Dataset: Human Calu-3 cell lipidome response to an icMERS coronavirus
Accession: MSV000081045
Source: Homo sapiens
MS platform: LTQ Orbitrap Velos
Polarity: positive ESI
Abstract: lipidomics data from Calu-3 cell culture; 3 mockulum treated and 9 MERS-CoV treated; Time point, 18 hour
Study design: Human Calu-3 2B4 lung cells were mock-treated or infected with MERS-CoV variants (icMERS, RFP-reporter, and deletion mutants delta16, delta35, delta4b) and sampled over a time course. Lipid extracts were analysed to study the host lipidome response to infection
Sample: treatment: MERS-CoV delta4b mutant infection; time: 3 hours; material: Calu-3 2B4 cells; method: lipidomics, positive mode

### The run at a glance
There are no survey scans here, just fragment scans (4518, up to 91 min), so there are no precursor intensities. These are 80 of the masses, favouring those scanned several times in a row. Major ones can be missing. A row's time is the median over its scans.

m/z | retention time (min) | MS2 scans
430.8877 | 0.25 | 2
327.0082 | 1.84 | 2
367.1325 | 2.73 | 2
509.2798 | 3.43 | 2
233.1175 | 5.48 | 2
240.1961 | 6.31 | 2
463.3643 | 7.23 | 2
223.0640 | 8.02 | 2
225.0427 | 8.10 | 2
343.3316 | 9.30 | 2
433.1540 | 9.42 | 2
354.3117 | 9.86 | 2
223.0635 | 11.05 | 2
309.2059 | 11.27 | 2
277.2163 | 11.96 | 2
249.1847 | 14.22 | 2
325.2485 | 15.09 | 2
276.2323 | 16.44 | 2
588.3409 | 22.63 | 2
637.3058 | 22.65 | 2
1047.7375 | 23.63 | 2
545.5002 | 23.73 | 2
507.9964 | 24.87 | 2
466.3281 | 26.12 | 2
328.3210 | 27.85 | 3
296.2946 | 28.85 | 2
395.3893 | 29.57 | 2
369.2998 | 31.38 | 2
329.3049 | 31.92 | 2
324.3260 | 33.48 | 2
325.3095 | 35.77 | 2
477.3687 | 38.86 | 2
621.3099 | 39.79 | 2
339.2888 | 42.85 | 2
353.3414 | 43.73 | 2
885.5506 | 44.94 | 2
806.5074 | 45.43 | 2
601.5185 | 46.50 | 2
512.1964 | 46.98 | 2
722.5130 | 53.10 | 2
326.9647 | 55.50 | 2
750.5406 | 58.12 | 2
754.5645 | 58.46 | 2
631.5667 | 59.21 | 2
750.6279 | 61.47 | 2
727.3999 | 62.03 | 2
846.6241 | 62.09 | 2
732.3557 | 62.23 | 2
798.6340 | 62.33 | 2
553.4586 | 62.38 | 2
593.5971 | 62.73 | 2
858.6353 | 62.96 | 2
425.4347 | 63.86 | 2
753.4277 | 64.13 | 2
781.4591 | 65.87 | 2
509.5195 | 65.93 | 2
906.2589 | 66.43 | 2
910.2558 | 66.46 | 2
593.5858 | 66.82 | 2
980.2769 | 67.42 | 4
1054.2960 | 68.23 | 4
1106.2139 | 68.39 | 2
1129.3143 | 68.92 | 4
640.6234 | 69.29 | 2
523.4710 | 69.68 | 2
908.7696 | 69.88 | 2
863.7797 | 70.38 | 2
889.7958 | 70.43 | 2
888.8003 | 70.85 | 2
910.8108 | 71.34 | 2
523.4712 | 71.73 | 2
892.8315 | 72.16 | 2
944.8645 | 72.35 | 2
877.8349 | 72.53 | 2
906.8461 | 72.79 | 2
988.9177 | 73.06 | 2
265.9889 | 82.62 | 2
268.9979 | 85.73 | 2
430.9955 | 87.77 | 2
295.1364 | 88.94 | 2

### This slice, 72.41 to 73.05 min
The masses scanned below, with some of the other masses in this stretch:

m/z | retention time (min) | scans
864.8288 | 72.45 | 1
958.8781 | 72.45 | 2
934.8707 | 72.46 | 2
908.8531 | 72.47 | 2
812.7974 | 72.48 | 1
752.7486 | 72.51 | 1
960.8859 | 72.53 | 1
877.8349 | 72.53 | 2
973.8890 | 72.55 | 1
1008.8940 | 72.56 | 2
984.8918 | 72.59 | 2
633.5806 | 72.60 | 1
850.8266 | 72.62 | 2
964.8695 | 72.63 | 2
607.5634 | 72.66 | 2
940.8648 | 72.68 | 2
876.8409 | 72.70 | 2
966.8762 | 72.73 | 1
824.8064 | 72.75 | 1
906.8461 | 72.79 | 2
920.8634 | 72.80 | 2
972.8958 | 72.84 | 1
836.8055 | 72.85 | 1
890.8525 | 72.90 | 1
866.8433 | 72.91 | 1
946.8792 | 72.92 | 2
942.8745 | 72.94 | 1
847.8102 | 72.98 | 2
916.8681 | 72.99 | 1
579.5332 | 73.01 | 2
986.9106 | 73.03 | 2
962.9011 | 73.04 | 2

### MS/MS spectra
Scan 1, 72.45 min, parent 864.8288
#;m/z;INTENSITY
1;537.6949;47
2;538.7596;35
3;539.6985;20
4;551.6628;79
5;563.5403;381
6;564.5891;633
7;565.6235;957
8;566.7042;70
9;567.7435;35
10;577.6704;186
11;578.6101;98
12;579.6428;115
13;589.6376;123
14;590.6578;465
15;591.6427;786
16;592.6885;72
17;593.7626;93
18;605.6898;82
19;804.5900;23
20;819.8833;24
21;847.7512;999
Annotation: Best ion formula, uncertain: C55H108NO5+. The selected precursor is its M+2 isotope peak.

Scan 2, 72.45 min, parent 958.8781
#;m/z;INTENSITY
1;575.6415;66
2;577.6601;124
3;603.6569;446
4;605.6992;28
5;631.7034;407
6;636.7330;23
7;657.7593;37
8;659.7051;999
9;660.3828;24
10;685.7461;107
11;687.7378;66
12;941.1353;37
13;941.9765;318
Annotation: Best ion formula, uncertain: C61H116NO6+. This scan alone may not settle the call.

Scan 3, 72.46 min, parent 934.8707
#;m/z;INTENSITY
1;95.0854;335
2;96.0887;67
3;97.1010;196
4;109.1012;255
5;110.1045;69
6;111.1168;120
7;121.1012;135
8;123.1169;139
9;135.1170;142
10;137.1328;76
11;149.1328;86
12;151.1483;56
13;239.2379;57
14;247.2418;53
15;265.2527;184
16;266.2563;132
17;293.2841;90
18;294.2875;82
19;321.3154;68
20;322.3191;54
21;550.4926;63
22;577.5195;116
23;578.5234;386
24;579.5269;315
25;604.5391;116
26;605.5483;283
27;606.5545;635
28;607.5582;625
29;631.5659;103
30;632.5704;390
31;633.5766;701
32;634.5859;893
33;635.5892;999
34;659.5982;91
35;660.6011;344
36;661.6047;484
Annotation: The ion is C59H114NO6+. The selected precursor is its M+2 isotope peak.

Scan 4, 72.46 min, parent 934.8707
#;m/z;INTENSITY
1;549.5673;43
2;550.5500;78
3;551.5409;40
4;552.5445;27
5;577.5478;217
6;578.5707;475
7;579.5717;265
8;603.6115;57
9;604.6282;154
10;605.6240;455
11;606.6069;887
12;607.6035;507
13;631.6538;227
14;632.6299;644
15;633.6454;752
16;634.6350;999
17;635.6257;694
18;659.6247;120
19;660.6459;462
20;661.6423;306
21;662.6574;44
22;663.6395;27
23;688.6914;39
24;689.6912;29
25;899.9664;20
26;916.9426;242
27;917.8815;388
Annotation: Best ion formula, uncertain: C59H114NO6+. The selected precursor is its M+2 isotope peak.

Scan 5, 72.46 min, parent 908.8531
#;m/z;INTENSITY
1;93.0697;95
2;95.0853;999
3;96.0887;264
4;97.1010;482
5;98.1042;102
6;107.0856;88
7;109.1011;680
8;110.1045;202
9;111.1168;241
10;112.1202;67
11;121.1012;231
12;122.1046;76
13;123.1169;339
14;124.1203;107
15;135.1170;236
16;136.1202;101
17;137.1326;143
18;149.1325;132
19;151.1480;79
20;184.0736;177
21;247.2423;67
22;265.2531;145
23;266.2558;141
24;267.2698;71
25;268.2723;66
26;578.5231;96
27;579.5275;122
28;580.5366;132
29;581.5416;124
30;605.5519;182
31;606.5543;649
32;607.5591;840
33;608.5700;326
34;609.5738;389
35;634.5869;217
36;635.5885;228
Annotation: Best ion formula, uncertain: C57H112NO6+.

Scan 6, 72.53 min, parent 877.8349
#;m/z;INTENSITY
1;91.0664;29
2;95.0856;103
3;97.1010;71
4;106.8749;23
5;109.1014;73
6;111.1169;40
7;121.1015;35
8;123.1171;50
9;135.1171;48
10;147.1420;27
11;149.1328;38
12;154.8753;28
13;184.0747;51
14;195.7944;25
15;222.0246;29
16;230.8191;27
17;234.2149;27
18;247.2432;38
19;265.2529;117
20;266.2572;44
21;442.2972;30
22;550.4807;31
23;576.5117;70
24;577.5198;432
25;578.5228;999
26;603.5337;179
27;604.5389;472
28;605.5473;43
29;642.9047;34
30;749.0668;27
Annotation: By mass alone: 109.1014 C8H13+, 97.1010 C7H13+, 95.0856 C7H11+. Formula: undetermined. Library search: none.

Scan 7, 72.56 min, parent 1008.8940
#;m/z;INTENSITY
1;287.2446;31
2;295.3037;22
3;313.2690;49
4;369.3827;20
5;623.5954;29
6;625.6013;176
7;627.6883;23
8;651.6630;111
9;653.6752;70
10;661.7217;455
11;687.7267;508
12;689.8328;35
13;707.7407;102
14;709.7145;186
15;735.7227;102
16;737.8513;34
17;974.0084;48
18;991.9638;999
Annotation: Best ion formula, uncertain: C65H118NO6+. Confidence 0.80. Likely class: Glycerolipids.
Peak assignments: 651.6630 C43H87O3+; 661.7217 C46H93O+; 707.7407 C51H95+; 735.7227 C48H95O4+

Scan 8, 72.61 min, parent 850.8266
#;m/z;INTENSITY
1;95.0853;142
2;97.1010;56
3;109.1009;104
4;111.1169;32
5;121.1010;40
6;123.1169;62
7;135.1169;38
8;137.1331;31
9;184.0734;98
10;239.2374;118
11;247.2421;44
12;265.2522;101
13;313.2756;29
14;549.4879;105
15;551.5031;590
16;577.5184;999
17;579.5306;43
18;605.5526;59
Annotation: By mass alone: 123.1169 C9H15+, 109.1009 C8H13+, 97.1010 C7H13+, 95.0853 C7H11+. Formula: undetermined. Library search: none.

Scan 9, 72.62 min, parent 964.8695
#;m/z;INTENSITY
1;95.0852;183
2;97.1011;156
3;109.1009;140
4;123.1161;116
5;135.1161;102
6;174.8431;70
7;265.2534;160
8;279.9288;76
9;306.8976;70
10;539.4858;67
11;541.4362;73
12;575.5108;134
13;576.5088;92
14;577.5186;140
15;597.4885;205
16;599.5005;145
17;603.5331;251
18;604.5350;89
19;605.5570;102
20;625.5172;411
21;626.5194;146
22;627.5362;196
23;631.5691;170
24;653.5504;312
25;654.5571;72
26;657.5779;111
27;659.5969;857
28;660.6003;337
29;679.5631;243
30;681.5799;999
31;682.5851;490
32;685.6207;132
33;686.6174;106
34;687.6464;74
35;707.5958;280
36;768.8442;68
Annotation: Best ion formula, uncertain: C63H114NO5+. This scan alone may not settle the call. Confidence 0.73.
Peak assignments: 95.0852 C7H11+; 97.1011 C7H13+; 109.1009 C8H13+; 123.1161 C9H15+; 135.1161 C10H15+; 265.2534 C18H33O+; 577.5186 C37H69O4+; 597.4885 C39H65O4+; 603.5331 C39H71O4+; 625.5172 C41H69O4+; 627.5362 C41H71O4+; 631.5691 C44H73NO+•; 653.5504 C43H73O4+; 659.5969 C43H79O4+; 681.5799 C45H77O4+; 687.6464 C49H83O+; 707.5958 C47H79O4+

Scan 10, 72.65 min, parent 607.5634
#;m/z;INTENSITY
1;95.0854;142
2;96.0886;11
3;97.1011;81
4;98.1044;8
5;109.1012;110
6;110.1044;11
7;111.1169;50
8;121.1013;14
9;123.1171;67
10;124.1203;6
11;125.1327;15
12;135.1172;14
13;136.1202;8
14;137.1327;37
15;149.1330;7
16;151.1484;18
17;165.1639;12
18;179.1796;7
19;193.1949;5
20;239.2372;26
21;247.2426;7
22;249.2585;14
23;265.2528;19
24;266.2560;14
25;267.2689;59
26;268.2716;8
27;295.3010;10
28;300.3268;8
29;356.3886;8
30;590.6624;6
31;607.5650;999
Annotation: The ion is C39H75O4+. Confidence 1.00.
Peak assignments: 95.0854 C7H11+; 97.1011 C7H13+; 109.1012 C8H13+; 111.1169 C8H15+; 121.1013 C9H13+; 123.1171 C9H15+; 125.1327 C9H17+; 135.1172 C10H15+; 137.1327 C10H17+; 149.1330 C11H17+; 151.1484 C11H19+; 165.1639 C12H21+; 179.1796 C13H23+; 239.2372 C16H31O+; 247.2426 C18H31+; 249.2585 C18H33+; 265.2528 C18H33O+; 267.2689 C18H35O+; 607.5650 C39H75O4+ (precursor)

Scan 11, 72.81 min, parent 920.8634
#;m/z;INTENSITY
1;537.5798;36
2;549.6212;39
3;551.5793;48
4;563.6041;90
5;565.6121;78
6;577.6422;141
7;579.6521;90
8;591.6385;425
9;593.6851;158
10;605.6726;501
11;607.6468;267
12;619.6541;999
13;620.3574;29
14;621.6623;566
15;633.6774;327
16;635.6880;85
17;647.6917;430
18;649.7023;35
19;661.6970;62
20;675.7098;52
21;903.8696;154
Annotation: Best ion formula, uncertain: C58H114NO6+.

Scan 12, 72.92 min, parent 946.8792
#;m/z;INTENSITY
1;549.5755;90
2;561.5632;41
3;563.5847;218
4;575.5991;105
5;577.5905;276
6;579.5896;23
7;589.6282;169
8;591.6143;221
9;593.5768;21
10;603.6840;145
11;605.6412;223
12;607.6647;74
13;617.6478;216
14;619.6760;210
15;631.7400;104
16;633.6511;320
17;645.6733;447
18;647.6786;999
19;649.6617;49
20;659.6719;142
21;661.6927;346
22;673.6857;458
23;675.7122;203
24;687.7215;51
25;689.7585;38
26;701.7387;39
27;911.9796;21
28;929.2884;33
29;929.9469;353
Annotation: Best ion formula, uncertain: C60H116NO6+. This scan alone may not settle the call.

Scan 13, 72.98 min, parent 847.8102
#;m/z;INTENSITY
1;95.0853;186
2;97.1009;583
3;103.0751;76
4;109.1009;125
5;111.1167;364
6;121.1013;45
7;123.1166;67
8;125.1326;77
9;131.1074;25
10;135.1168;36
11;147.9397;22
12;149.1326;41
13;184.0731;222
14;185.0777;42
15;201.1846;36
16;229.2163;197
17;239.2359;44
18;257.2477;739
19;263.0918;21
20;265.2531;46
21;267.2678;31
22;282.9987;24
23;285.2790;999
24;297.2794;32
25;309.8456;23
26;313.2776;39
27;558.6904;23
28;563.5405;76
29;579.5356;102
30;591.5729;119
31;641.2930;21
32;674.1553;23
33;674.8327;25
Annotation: Best ion formula, uncertain: C55H107O5+.
Peak assignments: 95.0853 C7H11+; 97.1009 C7H13+; 103.0751 C5H11O2+; 109.1009 C8H13+; 111.1167 C8H15+; 121.1013 C9H13+; 123.1166 C9H15+; 125.1326 C9H17+; 149.1326 C11H17+; 229.2163 C14H29O2+; 257.2477 C16H33O2+; 265.2531 C18H33O+; 285.2790 C18H37O2+; 563.5405 C37H71O3+; 579.5356 C37H71O4+; 591.5729 C39H75O3+

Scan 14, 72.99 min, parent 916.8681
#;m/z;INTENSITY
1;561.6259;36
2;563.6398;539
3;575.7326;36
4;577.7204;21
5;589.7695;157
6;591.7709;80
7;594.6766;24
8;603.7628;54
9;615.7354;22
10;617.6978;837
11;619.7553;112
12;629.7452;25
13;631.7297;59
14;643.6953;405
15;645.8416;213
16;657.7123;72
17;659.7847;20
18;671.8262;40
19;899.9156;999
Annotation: Best ion formula, uncertain: C59H114NO5+. This scan alone may not settle the call.

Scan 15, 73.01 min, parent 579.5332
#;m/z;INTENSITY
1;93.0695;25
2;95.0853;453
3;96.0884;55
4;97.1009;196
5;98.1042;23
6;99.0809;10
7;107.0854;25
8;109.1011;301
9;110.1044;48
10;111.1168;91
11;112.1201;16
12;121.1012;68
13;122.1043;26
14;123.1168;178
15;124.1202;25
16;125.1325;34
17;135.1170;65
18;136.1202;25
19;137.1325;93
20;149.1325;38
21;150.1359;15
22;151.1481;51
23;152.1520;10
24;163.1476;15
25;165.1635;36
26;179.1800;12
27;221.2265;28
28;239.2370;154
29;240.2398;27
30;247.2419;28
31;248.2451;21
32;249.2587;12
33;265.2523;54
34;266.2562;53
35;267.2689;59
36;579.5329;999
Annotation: Best ion formula, uncertain: C37H71O4+.
Peak assignments: 93.0695 C7H9+; 95.0853 C7H11+; 97.1009 C7H13+; 107.0854 C8H11+; 109.1011 C8H13+; 111.1168 C8H15+; 121.1012 C9H13+; 123.1168 C9H15+; 125.1325 C9H17+; 135.1170 C10H15+; 137.1325 C10H17+; 149.1325 C11H17+; 151.1481 C11H19+; 165.1635 C12H21+; 221.2265 C16H29+; 239.2370 C16H31O+; 247.2419 C18H31+; 265.2523 C18H33O+; 267.2689 C18H35O+; 579.5329 C37H71O4+ (precursor)

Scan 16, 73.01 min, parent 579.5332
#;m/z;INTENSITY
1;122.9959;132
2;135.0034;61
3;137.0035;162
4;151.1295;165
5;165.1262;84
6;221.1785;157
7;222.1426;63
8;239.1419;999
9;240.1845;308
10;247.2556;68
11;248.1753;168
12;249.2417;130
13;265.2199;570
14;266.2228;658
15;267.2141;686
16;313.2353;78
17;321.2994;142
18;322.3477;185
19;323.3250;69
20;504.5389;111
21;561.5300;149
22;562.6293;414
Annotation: The ion is C37H71O4+. This scan alone may not settle the call.

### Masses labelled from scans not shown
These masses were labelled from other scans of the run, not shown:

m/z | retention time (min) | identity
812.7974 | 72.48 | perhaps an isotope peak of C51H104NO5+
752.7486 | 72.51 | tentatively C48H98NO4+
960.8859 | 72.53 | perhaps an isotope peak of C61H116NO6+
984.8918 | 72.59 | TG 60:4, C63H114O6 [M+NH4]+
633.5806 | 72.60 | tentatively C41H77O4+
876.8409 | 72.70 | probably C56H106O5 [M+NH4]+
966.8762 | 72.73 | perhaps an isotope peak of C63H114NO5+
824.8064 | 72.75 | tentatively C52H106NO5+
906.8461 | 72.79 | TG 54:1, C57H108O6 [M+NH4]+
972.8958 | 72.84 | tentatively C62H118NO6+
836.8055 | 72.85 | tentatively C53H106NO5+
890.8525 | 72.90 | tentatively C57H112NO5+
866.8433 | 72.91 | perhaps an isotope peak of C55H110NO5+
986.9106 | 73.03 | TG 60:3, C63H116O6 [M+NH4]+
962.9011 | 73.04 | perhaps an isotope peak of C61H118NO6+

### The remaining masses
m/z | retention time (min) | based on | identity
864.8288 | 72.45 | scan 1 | perhaps an isotope peak of C55H108NO5+
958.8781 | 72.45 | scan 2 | tentatively C61H116NO6+
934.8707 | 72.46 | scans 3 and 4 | perhaps an isotope peak of C59H114NO6+
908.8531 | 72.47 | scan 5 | perhaps an isotope peak of C57H112NO6+
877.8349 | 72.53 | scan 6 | unlabelled
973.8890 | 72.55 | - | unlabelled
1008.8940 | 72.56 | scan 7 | tentatively C65H118NO6+
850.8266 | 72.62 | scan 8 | unlabelled
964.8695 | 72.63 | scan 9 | tentatively C63H114NO5+
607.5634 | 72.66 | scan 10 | C39H75O4+
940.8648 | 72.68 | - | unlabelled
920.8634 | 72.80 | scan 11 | tentatively C58H114NO6+
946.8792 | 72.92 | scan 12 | tentatively C60H116NO6+
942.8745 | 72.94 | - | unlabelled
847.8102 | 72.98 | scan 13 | tentatively C55H107O5+
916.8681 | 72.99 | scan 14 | tentatively C59H114NO5+
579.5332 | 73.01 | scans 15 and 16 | tentatively C37H71O4+